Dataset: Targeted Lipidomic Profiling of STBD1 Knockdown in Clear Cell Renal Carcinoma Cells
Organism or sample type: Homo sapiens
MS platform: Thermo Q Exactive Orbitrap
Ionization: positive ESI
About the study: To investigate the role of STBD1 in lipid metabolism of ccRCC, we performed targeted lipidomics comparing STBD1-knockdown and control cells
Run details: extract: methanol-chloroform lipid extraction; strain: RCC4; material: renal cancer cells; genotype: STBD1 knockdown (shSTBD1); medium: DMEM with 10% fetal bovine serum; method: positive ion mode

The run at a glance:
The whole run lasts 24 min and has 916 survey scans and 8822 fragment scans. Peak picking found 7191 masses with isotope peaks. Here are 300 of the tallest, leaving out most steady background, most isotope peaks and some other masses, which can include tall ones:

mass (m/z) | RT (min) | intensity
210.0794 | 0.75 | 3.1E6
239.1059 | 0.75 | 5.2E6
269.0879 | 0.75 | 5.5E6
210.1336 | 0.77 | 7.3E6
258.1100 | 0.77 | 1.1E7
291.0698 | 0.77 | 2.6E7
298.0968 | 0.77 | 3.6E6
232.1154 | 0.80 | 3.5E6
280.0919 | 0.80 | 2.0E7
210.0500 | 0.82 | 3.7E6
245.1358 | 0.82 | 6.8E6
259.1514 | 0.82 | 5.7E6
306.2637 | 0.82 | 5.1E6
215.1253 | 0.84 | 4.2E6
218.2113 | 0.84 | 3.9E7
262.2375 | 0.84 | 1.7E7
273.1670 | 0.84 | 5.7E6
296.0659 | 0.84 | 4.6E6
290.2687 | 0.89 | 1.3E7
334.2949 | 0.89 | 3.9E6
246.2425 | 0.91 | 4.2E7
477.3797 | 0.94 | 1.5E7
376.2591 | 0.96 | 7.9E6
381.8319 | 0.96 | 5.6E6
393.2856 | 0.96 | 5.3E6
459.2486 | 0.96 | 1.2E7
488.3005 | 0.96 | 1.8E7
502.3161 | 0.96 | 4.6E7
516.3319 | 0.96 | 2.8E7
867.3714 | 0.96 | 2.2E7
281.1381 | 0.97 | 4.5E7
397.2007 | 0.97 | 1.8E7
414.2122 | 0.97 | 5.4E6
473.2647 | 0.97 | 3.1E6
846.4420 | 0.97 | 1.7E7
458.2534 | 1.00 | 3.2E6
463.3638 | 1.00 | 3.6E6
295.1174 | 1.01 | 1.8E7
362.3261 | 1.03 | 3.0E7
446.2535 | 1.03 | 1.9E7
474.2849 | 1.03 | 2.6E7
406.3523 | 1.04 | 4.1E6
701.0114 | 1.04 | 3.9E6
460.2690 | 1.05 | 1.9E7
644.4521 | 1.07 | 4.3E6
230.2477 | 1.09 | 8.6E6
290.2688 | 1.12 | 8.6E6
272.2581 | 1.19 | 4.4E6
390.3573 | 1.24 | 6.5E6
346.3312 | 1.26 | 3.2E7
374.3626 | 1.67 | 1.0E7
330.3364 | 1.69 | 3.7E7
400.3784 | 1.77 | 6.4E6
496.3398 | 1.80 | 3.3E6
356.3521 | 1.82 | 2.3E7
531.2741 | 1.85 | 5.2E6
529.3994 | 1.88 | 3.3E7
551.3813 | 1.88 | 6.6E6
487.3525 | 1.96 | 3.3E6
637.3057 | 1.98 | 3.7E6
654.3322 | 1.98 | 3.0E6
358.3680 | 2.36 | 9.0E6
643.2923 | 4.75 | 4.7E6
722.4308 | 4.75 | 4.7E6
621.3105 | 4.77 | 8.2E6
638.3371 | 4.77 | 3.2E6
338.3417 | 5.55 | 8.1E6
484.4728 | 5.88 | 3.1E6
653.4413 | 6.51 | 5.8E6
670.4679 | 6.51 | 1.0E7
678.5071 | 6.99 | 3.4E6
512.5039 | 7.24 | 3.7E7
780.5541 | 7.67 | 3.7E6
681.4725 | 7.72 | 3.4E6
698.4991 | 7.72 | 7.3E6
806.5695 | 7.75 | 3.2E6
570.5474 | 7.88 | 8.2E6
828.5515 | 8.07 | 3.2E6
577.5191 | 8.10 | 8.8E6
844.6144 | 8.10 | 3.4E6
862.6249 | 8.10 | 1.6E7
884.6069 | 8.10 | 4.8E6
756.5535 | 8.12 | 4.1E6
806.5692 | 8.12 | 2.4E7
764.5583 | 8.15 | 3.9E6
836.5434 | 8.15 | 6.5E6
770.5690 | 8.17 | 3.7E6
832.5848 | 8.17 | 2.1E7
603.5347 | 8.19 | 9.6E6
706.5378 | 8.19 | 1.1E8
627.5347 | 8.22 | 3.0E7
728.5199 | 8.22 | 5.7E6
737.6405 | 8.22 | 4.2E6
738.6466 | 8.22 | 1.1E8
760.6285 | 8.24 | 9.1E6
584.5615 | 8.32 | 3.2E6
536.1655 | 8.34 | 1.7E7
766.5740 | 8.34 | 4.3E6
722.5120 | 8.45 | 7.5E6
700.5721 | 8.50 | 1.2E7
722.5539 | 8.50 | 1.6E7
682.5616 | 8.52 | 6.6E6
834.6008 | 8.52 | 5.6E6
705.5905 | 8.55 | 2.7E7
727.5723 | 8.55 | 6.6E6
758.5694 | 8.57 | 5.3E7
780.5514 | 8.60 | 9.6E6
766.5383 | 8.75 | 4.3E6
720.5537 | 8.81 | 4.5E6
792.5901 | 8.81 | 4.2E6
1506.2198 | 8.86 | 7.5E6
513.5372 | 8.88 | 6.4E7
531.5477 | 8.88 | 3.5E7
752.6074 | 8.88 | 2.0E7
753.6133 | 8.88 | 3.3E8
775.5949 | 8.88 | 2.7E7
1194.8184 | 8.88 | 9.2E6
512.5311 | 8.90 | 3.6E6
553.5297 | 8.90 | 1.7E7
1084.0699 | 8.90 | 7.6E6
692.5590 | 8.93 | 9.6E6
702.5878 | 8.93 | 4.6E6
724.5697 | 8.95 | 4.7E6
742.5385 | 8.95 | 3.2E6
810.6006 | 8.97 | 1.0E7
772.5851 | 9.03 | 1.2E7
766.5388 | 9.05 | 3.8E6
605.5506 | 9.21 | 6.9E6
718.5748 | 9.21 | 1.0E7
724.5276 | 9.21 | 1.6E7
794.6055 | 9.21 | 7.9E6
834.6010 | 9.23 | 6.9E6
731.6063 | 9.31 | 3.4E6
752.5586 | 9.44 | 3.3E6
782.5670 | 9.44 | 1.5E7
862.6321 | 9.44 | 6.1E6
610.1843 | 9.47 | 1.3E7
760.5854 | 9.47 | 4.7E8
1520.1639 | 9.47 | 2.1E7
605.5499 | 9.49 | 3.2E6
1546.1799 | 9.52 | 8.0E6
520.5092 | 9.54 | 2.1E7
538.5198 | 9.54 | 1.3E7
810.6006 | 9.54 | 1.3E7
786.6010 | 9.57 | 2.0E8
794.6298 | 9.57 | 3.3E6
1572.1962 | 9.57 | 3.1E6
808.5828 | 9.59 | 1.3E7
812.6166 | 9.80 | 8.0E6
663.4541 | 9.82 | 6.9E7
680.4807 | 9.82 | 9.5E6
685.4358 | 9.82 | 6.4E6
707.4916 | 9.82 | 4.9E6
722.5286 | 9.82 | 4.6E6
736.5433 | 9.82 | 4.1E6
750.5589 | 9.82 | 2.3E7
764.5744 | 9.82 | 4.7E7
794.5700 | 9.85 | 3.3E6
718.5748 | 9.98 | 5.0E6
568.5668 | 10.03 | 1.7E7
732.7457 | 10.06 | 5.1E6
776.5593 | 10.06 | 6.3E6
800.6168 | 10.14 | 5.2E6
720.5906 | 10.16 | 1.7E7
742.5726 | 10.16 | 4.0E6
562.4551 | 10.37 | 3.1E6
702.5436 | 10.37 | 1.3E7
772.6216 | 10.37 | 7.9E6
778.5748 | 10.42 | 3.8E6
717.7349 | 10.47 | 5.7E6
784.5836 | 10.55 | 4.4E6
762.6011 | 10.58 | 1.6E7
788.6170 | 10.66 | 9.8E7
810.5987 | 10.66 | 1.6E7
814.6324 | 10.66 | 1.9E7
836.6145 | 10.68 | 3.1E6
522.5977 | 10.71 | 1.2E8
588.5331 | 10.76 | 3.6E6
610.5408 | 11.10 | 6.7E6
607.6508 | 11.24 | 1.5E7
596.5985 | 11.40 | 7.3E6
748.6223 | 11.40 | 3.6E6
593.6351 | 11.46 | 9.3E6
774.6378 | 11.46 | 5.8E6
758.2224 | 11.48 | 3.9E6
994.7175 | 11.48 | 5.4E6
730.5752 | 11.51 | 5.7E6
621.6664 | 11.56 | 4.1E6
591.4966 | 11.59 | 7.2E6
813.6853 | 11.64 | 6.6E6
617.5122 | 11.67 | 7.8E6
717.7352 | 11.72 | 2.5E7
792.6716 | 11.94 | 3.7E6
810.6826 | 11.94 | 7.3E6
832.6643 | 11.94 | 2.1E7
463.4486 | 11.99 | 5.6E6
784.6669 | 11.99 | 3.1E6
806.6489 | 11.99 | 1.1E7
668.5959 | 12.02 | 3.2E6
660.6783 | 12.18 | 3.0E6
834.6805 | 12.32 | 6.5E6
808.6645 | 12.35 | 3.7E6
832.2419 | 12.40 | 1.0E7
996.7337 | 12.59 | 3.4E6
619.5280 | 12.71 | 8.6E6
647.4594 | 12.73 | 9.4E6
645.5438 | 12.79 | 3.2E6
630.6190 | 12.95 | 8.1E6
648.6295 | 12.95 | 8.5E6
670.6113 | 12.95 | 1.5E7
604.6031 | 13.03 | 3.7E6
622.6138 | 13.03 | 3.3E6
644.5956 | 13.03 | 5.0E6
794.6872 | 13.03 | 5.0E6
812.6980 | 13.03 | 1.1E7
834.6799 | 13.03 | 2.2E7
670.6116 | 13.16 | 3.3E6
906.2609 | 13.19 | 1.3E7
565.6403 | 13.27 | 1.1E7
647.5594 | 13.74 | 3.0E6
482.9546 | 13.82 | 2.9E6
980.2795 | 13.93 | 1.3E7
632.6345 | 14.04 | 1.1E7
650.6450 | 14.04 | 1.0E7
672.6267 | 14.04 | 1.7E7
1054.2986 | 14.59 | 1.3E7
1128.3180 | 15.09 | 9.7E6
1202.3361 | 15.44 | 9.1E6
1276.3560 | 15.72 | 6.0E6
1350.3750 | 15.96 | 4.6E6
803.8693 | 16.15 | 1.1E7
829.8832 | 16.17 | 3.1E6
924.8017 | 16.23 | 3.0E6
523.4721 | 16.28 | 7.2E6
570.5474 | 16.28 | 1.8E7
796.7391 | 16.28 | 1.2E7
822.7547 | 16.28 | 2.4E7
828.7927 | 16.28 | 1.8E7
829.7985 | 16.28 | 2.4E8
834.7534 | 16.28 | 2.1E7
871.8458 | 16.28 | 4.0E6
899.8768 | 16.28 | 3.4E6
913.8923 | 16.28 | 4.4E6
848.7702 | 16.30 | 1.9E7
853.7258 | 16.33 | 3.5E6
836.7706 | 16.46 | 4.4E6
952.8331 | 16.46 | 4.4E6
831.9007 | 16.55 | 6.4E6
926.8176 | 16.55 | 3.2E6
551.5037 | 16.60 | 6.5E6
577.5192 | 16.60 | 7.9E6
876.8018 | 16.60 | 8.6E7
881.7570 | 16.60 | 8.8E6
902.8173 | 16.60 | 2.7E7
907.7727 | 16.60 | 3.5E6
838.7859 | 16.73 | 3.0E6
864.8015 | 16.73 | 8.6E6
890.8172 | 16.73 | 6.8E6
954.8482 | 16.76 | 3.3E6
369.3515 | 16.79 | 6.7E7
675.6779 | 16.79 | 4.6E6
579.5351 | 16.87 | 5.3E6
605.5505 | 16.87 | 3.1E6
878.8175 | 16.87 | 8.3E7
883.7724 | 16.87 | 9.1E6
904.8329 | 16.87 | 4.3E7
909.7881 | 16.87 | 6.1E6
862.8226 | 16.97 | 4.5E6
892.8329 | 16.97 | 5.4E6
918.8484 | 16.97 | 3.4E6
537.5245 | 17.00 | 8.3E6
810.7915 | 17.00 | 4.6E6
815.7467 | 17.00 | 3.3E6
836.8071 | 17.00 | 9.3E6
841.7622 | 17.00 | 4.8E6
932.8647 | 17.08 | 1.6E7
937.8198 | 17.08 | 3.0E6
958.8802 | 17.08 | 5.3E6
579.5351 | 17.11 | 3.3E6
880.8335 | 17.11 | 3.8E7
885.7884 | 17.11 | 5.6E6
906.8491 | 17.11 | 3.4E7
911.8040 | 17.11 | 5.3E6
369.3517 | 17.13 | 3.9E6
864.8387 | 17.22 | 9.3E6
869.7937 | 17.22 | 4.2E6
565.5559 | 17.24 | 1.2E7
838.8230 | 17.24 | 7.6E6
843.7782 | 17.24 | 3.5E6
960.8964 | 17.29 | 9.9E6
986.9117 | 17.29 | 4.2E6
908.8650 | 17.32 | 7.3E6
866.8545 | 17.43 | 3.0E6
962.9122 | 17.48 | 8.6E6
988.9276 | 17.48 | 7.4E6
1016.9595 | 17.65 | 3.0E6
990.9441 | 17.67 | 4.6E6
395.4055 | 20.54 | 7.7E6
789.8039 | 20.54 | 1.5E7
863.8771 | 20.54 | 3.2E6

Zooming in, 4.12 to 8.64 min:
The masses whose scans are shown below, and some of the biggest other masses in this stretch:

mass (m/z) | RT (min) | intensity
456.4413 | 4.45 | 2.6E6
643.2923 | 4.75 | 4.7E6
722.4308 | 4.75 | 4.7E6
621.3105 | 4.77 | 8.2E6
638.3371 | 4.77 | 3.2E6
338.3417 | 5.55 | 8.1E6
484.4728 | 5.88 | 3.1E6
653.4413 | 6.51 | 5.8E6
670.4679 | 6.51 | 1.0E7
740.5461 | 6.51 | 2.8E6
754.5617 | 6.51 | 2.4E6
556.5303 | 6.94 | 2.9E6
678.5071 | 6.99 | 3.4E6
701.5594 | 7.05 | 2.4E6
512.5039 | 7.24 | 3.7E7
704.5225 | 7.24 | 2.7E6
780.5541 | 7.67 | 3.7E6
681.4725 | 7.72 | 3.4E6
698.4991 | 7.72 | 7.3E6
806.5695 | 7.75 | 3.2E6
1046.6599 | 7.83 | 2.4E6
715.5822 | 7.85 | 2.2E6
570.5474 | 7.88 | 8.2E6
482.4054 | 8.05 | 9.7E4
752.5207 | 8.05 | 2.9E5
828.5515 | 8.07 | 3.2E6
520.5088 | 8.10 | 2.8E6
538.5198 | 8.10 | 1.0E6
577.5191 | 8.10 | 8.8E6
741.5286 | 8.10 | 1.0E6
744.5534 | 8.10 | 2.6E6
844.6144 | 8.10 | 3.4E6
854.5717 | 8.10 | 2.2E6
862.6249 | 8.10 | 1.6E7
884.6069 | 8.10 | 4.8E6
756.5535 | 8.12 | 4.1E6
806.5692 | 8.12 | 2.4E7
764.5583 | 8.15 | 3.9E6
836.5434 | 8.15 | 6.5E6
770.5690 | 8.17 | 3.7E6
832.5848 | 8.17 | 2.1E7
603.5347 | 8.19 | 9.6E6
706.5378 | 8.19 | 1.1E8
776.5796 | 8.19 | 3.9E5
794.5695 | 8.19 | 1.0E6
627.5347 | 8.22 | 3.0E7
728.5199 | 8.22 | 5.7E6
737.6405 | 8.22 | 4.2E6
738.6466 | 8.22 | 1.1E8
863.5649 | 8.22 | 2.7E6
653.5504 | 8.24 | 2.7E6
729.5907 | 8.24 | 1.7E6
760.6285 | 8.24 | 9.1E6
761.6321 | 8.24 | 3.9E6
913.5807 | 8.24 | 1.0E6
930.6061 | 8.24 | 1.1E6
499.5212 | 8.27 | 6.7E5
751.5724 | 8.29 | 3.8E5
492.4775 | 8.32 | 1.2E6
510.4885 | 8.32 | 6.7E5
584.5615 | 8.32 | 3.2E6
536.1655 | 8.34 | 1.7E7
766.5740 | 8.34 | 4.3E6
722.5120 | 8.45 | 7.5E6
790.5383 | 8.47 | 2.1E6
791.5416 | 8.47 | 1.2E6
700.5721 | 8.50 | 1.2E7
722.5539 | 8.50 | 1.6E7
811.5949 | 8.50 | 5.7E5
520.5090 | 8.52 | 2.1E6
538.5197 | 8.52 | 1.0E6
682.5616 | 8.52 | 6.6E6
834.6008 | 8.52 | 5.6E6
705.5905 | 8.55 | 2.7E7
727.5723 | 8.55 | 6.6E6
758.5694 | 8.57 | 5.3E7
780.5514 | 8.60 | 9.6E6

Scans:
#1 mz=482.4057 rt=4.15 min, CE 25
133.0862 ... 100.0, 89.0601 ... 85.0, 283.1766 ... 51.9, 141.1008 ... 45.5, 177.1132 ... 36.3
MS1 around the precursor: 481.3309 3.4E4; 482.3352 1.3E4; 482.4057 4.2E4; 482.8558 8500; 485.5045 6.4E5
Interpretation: Likely formula C25H52O7 ([M+NH4]+, ion C25H56NO7+). Estimated probability 0.92. Likely class: Organooxygen compounds. A better scan would help confirm this.
Assigned peaks:
283.1766 C12H27O7+

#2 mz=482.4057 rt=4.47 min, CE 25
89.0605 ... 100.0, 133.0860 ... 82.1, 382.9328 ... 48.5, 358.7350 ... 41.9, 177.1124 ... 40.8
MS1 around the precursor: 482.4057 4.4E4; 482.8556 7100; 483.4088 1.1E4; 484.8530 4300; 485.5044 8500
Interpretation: Likely formula C25H52O7 ([M+NH4]+, ion C25H56NO7+). Estimated probability 0.92. Likely class: Organooxygen compounds. A better scan would help confirm this.

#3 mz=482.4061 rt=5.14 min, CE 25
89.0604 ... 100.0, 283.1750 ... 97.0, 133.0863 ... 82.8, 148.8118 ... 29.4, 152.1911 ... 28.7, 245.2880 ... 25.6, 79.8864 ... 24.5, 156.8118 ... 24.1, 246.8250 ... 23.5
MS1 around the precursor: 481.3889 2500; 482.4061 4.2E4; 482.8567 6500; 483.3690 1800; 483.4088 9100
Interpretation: The ion is C25H56NO7+. A better scan would help confirm this.

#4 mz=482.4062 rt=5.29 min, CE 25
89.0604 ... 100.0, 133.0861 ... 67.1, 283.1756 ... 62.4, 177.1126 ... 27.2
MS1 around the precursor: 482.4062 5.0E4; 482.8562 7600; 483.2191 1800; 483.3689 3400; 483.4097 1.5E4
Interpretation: Likely formula C25H52O7 ([M+NH4]+, ion C25H56NO7+). Estimated probability 0.93. Likely class: Organooxygen compounds.
Assigned peaks:
283.1756 C12H27O7+
Structure candidates for C25H52O7 [M+NH4]+, most likely first:
CCCCCCCCCCCCCOCCOCCOCCOCCOCCOCCO 28%
CCCCCCCCCCCC(C)OCCOCCOCCOCCOCCOCCO (in silico) 6%
something else 66%

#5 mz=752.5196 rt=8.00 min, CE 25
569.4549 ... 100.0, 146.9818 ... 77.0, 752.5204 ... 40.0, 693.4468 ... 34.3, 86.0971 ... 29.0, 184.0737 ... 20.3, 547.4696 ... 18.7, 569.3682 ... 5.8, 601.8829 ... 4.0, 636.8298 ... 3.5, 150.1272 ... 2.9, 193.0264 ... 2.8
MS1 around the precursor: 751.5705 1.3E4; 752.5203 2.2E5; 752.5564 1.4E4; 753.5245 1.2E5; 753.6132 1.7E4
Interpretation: Likely formula C40H76NO8P ([M+Na]+, ion C40H76NNaO8P+). Estimated probability 0.96. Likely class: Glycerophospholipids.
Assigned peaks:
86.0971 C5H12N+
146.9818 C2H5NaO4P+
752.5204 C40H76NNaO8P+ (precursor)

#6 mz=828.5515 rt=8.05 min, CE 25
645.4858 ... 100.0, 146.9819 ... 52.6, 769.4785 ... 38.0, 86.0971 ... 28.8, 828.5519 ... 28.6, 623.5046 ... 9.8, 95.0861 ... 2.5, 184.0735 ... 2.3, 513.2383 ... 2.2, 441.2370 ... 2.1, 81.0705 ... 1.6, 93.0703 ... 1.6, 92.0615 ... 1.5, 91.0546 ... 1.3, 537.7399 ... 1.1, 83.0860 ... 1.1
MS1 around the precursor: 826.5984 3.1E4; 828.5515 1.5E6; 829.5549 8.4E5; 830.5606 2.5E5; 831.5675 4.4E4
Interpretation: Likely formula C46H80NO8P ([M+Na]+, ion C46H80NNaO8P+). Estimated probability 0.96. Likely class: Glycerophospholipids.
Assigned peaks:
86.0971 C5H12N+
146.9819 C2H5NaO4P+
645.4858 C34H71NaO7P+
828.5519 C46H80NNaO8P+ (precursor)

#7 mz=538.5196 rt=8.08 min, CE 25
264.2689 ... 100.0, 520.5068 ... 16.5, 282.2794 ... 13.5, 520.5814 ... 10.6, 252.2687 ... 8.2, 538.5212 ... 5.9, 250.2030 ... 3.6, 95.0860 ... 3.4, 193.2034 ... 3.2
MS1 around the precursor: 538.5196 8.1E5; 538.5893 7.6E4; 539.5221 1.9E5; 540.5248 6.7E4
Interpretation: Fragments are those of a ceramide. Mass fits Cer 18:1;O2/16:0, C34H67NO3, as [M+H]+.

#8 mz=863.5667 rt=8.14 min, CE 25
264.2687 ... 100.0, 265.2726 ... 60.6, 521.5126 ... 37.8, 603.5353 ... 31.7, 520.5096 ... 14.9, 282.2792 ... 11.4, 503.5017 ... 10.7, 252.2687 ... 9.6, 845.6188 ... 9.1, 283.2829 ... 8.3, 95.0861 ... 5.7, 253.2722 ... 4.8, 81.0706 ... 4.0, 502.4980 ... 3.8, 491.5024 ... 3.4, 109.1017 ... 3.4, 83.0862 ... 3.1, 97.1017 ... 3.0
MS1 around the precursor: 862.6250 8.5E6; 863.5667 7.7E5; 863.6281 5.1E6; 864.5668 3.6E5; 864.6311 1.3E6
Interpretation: Tentative composition C45H84O13P+. A better scan would help confirm this. Much of the strong signal is not assigned to this ion. The spectrum may be mixed.

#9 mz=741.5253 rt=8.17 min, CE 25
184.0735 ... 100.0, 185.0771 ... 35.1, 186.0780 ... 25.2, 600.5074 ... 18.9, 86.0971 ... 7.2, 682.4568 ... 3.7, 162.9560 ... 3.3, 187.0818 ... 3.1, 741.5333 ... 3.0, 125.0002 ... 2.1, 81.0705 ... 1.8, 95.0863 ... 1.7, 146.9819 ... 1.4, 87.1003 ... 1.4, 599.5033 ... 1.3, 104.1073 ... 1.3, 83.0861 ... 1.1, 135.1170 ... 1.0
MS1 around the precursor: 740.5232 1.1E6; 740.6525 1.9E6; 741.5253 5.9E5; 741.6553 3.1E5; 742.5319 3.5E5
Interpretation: The ion is C41H75NO8P+. Estimated probability 0.95. Likely class: Glycerophospholipids. What was isolated is the M+1 isotope of that ion.

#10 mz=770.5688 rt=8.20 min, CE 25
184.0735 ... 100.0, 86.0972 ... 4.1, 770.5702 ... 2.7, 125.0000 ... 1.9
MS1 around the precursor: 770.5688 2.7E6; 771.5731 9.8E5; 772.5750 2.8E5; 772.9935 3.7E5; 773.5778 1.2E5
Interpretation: The ion is C43H81NO8P+. Estimated probability 0.99. Likely class: Glycerophospholipids.
Assigned peaks:
86.0972 C5H12N+
184.0735 C5H15NO4P+
770.5702 C43H81NO8P+ (precursor)

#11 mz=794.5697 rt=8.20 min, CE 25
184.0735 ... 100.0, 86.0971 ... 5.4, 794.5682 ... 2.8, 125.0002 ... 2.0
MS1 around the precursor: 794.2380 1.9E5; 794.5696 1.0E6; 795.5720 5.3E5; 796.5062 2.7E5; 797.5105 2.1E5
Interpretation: Likely formula C45H80NO8P ([M+H]+, ion C45H81NO8P+). Estimated probability 1.00. Likely class: Glycerophospholipids.
Assigned peaks:
86.0971 C5H12N+
184.0735 C5H15NO4P+
794.5682 C45H81NO8P+ (precursor)

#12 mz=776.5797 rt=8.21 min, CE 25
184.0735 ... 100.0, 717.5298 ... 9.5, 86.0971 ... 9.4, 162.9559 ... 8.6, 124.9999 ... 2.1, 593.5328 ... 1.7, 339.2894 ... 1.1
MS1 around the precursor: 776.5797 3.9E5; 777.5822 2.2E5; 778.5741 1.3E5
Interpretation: Likely formula C42H82NO9P ([M+H]+, ion C42H83NO9P+). Estimated probability 0.83. Likely class: Glycerophospholipids.
Assigned peaks:
86.0971 C5H12N+
184.0735 C5H15NO4P+

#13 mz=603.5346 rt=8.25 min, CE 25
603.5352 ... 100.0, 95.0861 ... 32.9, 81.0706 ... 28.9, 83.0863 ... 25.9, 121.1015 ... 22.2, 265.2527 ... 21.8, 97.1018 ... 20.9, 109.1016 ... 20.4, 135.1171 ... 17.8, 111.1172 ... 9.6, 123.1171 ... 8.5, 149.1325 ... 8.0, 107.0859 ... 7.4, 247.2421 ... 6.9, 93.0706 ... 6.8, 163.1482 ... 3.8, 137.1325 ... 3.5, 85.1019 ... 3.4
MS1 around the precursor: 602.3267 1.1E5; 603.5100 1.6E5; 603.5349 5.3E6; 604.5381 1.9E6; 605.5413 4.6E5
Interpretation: The ion is C39H71O4+. Estimated probability 1.00. Likely class: Glycerolipids.
Assigned peaks:
81.0706 C6H9+
83.0863 C6H11+
85.1019 C6H13+
93.0706 C7H9+
95.0861 C7H11+
97.1018 C7H13+
107.0859 C8H11+
109.1016 C8H13+
111.1172 C8H15+
121.1015 C9H13+
123.1171 C9H15+
135.1171 C10H15+
137.1325 C10H17+
149.1325 C11H17+
163.1482 C12H19+
603.5352 C39H71O4+ (precursor)

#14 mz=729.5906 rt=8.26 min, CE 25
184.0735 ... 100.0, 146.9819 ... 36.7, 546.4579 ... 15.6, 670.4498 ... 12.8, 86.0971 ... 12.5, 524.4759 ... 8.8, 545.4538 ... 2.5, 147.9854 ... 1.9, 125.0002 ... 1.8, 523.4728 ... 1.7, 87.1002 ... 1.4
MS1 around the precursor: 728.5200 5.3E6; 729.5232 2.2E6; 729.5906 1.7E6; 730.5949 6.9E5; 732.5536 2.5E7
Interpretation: Lipid SM 36:2;O2 (C41H81N2O6P, [M+H]+); chains and positions are not fixed. Estimated probability 0.98.
Assigned peaks:
86.0971 C5H12N+
184.0735 C5H15NO4P+

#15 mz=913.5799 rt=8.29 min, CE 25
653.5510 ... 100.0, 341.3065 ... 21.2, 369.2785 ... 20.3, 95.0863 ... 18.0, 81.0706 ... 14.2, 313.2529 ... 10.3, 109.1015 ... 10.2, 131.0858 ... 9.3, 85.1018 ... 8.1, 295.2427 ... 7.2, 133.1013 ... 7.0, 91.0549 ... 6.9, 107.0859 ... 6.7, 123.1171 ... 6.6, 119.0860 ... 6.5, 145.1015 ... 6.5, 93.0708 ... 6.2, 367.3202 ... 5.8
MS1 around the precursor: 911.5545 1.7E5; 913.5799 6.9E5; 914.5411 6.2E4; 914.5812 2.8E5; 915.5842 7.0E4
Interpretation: Lipid PI 40:5 (C49H85O13P, [M+H]+); chains and positions are not fixed. Estimated probability 0.95.
Assigned peaks:
81.0706 C6H9+
85.1018 C6H13+
91.0549 C7H7+
93.0708 C7H9+
95.0863 C7H11+
107.0859 C8H11+
109.1015 C8H13+
119.0860 C9H11+
123.1171 C9H15+
131.0858 C10H11+
133.1013 C10H13+
145.1015 C11H13+
295.2427 C22H31+
341.3065 C21H41O3+
369.2785 C18H42O5P+
653.5510 C36H78O7P+

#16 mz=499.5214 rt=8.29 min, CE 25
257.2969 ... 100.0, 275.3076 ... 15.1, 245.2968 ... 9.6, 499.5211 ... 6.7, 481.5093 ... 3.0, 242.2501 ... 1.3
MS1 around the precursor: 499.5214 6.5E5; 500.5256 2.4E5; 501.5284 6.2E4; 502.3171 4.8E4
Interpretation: Ranked ion formulas (unconfirmed): C31H67N2O2+ 0.19.

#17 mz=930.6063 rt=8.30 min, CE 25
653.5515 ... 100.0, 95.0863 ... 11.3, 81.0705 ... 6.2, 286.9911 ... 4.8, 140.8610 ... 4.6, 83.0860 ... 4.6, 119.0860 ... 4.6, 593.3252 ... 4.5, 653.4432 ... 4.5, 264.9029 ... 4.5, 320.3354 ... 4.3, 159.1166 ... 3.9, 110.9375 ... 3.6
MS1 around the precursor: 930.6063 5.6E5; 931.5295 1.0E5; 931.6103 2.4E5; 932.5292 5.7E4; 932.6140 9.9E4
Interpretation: Elutes with scan 15, and the two masses fit one molecule, C49H85O13P, as [M+H]+ there and [M+NH4]+ here. phosphatidylinositol; PI 40:5; C49H85O13P; [M+NH4]+.
Assigned peaks:
81.0705 C6H9+
83.0860 C6H11+
95.0863 C7H11+
119.0860 C9H11+
653.4432 C33H66O10P+

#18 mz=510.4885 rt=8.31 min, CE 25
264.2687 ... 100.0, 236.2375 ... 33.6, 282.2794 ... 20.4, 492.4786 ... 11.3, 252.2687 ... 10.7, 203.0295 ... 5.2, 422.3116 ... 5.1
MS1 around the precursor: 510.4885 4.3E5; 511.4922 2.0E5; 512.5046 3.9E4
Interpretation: Level 3: Cer 32:1;O2 | C32H63NO3 | [M+H]+.
Assigned peaks:
236.2375 C16H30N+
492.4786 C32H62NO2+

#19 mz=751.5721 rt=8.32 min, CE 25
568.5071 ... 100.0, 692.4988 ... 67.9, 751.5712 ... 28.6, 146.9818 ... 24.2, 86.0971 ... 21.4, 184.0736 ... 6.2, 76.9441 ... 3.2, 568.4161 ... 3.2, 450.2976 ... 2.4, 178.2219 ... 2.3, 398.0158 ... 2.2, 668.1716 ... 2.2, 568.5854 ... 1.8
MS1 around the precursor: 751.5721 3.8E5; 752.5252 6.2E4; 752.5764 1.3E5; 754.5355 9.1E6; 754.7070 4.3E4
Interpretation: The ion is C41H81N2NaO6P+.

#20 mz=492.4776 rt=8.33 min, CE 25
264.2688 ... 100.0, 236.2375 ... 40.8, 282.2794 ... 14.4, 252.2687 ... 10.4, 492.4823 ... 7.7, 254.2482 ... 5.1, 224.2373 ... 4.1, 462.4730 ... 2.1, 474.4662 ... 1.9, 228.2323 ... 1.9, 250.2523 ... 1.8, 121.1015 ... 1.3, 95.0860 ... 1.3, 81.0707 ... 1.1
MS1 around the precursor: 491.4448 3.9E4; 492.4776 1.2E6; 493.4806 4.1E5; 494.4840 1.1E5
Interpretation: Elutes with scan 18, and together they fit one molecule, C32H63NO3, as [M+H]+ there and [M+H-H2O]+ here. Lipid: Cer 32:1;O2 (C32H63NO3, [M+H-H2O]+).
Assigned peaks:
236.2375 C16H30N+
492.4823 C32H62NO2+ (precursor)

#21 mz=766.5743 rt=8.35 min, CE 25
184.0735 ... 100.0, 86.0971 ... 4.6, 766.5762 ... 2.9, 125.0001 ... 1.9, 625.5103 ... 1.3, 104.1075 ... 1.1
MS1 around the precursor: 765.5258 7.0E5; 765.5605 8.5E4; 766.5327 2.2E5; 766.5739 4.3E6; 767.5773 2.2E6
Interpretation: Lipid: PC O-36:5 (C44H80NO7P, [M+H]+).
Assigned peaks:
86.0971 C5H12N+
184.0735 C5H15NO4P+
766.5762 C44H81NO7P+ (precursor)

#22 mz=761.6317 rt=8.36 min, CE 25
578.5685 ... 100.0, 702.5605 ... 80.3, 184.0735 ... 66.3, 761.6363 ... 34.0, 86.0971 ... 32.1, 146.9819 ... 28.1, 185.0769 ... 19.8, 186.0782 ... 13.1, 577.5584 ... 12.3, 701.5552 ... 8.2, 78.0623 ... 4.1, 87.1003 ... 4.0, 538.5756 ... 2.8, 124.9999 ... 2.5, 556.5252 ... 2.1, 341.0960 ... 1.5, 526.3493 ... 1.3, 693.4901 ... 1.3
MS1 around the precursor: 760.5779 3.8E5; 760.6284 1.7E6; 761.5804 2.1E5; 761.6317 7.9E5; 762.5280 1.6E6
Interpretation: Losses from the precursor: C3H9N to 702.5605. Low-mass fragments fit 86.0971 C5H12N+.

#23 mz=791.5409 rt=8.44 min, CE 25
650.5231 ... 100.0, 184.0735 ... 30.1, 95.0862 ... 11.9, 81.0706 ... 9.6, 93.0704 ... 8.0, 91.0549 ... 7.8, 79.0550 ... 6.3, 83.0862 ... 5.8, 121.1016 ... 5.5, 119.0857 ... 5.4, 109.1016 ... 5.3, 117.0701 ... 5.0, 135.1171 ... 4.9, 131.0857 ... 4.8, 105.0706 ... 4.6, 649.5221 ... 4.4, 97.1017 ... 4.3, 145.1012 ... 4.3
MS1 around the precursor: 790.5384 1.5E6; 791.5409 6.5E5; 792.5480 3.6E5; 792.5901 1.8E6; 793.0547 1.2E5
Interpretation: The ion is C45H77NO8P+. Estimated probability 0.91. Likely class: Glycerophospholipids. What was isolated is the M+1 isotope of that ion.

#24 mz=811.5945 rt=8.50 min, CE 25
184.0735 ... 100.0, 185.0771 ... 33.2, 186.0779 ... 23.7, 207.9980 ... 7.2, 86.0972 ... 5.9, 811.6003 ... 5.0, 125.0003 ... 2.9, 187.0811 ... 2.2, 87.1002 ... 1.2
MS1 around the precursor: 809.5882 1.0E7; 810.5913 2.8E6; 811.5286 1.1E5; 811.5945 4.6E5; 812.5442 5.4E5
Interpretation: Tentative composition C45H84N2O8P+. This ion alone may not settle the call. Estimated probability 0.58.
Assigned peaks:
86.0972 C5H12N+
184.0735 C5H15NO4P+
811.6003 C45H84N2O8P+ (precursor)

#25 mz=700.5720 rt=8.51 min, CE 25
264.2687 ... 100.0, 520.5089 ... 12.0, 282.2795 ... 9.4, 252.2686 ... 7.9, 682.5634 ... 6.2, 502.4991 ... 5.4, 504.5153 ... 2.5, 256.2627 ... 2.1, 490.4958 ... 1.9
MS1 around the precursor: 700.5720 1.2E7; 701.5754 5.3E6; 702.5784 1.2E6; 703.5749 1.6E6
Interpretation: hexosylceramide; HexCer 18:1;O2/16:0; C40H77NO8; [M+H]+.
Assigned peaks:
502.4991 C34H64NO+
682.5634 C40H76NO7+

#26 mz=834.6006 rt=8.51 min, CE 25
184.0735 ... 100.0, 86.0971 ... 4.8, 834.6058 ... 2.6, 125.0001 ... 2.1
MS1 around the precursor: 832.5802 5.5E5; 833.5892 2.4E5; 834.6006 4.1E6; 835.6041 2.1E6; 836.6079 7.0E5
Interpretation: Likely formula C48H84NO8P ([M+H]+, ion C48H85NO8P+). Estimated probability 1.00. Likely class: Glycerophospholipids.
Assigned peaks:
86.0971 C5H12N+
184.0735 C5H15NO4P+
834.6058 C48H85NO8P+ (precursor)

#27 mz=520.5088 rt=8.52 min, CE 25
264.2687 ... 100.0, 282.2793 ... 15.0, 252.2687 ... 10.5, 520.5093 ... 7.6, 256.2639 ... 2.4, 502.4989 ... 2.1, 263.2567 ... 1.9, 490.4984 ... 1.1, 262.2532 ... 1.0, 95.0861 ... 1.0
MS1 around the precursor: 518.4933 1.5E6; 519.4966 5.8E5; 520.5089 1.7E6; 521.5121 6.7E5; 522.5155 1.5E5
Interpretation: Cer 18:1;O2/16:0, C34H67NO3, [M+H-H2O]+; ceramide by its class-specific fragments.

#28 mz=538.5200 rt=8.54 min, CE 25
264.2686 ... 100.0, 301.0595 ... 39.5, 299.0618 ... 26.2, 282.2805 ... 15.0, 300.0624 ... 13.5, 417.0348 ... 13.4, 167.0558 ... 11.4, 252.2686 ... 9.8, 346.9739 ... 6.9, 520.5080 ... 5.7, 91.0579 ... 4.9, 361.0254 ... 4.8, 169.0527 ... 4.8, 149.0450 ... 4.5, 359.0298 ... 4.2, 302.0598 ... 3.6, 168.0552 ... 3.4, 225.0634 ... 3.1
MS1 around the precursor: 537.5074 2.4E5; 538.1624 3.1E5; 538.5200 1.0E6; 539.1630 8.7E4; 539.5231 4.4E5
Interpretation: Elutes with scan 27, and the two masses fit one molecule, C34H67NO3, as [M+H-H2O]+ there and [M+H]+ here. The fragments point to ceramide: Cer 18:1;O2/16:0, C34H67NO3, [M+H]+. Double-bond positions are not determined.
Assigned peaks:
282.2805 C18H36NO+

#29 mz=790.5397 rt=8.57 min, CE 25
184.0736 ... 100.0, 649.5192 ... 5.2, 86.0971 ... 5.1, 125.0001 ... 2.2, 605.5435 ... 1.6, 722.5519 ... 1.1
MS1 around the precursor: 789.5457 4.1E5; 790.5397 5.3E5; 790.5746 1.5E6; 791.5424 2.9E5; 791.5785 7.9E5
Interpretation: The ion is C45H77NO8P+. Estimated probability 1.00. Likely class: Glycerophospholipids.
Assigned peaks:
86.0971 C5H12N+
184.0736 C5H15NO4P+

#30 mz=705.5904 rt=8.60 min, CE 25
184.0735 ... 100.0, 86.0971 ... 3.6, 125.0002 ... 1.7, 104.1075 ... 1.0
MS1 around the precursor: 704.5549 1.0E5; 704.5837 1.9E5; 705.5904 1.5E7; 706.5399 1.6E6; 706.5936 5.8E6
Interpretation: The ion is C39H82N2O6P+. Estimated probability 1.00. Likely class: Sphingolipids.
Assigned peaks:
184.0735 C5H15NO4P+

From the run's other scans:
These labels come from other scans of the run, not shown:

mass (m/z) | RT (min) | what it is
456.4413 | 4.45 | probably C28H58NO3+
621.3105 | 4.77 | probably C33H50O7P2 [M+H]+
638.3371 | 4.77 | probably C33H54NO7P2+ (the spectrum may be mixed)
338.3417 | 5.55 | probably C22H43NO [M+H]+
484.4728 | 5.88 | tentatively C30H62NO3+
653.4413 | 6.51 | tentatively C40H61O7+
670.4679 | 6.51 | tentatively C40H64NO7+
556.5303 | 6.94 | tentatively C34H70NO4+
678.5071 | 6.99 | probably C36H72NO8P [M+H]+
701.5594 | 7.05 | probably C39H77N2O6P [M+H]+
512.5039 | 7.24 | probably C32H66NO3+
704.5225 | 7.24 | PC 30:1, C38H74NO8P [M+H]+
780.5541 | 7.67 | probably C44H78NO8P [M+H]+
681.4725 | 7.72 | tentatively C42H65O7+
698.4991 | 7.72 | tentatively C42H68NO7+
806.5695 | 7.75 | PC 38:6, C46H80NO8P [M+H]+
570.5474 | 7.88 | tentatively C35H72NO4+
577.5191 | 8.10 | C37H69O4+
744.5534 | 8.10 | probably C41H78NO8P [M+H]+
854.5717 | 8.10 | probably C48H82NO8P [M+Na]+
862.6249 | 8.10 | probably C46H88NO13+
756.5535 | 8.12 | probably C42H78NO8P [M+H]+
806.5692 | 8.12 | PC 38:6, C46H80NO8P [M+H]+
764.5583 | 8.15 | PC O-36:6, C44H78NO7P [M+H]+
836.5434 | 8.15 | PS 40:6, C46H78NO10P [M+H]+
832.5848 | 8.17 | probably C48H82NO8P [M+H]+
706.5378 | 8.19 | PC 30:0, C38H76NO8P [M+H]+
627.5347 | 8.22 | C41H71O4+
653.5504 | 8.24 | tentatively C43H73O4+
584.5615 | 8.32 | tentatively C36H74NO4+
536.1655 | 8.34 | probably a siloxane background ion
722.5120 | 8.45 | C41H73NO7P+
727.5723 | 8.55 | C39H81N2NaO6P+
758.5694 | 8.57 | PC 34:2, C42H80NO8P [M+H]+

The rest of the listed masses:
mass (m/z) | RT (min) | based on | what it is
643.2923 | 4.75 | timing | probably [M+Na]+ of the molecule that gives 621.3105 (C33H50O7P2)
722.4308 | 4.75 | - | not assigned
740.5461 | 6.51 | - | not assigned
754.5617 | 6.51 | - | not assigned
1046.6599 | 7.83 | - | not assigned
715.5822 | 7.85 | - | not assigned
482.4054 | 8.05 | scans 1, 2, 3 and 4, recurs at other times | probably C25H52O7 [M+NH4]+ (perhaps background, or a peak's tail)
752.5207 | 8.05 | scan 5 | probably C40H76NO8P [M+Na]+
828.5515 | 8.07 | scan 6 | probably C46H80NO8P [M+Na]+
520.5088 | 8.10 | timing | probably [M+H-H2O]+ of the molecule that gives 538.5198 (Cer 18:1;O2/16:0)
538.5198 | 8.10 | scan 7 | Cer 18:1;O2/16:0, C34H67NO3 [M+H]+
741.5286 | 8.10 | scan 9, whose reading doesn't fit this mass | not assigned
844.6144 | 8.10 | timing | probably [M+H-H2O]+ of the molecule that gives 862.6249 (C46H87NO13)
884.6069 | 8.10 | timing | probably [M+Na]+ of the molecule that gives 862.6249 (C46H87NO13)
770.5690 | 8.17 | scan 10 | C43H81NO8P+
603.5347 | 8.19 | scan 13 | C39H71O4+
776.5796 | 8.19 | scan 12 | probably C42H82NO9P [M+H]+
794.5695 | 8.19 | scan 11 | probably C45H80NO8P [M+H]+
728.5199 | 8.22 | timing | probably [M+Na]+ of the molecule that gives 706.5378 (PC 30:0)
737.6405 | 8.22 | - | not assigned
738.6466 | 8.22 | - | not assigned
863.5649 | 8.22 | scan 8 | tentatively C45H84O13P+ (the spectrum may be mixed)
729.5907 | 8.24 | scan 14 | SM 36:2;O2, C41H81N2O6P [M+H]+
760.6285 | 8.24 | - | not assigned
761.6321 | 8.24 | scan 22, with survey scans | probably an isotope peak of 760.6285
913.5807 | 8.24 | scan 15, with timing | probably [M+H]+ of the molecule that gives 930.6061 (PI 40:5)
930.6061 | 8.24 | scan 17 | PI 40:5, C49H85O13P [M+NH4]+
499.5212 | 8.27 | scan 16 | not assigned
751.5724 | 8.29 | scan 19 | probably C41H81N2NaO6P+
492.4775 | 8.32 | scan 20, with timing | probably [M+H-H2O]+ of the molecule that gives 510.4885 (Cer 32:1;O2)
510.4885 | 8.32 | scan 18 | Cer 32:1;O2, C32H63NO3 [M+H]+
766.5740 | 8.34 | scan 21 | PC O-36:5, C44H80NO7P [M+H]+
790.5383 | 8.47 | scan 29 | C45H77NO8P+
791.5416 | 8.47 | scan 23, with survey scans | probably an isotope peak of 790.5383
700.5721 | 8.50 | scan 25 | HexCer 18:1;O2/16:0, C40H77NO8 [M+H]+
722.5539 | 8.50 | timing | probably [M+Na]+ of the molecule that gives 700.5721 (HexCer 18:1;O2/16:0)
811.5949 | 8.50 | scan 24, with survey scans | probably an isotope peak of 808.5850, and not the ion that its scan alone suggests
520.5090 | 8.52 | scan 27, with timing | probably [M+H-H2O]+ of the molecule that gives 538.5197 (Cer 18:1;O2/16:0)
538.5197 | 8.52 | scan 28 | Cer 18:1;O2/16:0, C34H67NO3 [M+H]+
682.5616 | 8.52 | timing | probably [M+H-H2O]+ of the molecule that gives 700.5721 (HexCer 18:1;O2/16:0)
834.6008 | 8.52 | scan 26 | probably C48H84NO8P [M+H]+
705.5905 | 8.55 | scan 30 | C39H82N2O6P+
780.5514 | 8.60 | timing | probably [M+Na]+ of the molecule that gives 758.5694 (PC 34:2)

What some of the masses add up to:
- At 4.77 min, 2 masses probably come from one molecule, C33H50O7P2: 621.3105 [M+H]+ and 643.2923 [M+Na]+.
- At 8.10 min, 2 masses probably come from one molecule, Cer 18:1;O2/16:0 (C34H67NO3): 538.5198 [M+H]+ and 520.5088 [M+H-H2O]+.
- At 8.10 min, 3 masses probably come from one molecule, C46H87NO13: 862.6249 [M+H]+, 884.6069 [M+Na]+ and 844.6144 [M+H-H2O]+.
- At 8.19 min, 2 masses probably come from one molecule, PC 30:0 (C38H76NO8P): 706.5378 [M+H]+ and 728.5199 [M+Na]+.
- At 8.24 min, 2 masses probably come from one molecule, PI 40:5 (C49H85O13P): 930.6061 [M+NH4]+ and 913.5807 [M+H]+.
- At 8.32 min, 2 masses probably come from one molecule, Cer 32:1;O2 (C32H63NO3): 510.4885 [M+H]+ and 492.4775 [M+H-H2O]+.
- At 8.50 min, 3 masses probably come from one molecule, HexCer 18:1;O2/16:0 (C40H77NO8): 700.5721 [M+H]+, 722.5539 [M+Na]+ and 682.5616 [M+H-H2O]+.
- At 8.52 min, 2 masses probably come from one molecule, Cer 18:1;O2/16:0 (C34H67NO3): 538.5197 [M+H]+ and 520.5090 [M+H-H2O]+.
- At 8.57 min, 2 masses probably come from one molecule, PC 34:2 (C42H80NO8P): 758.5694 [M+H]+ and 780.5514 [M+Na]+.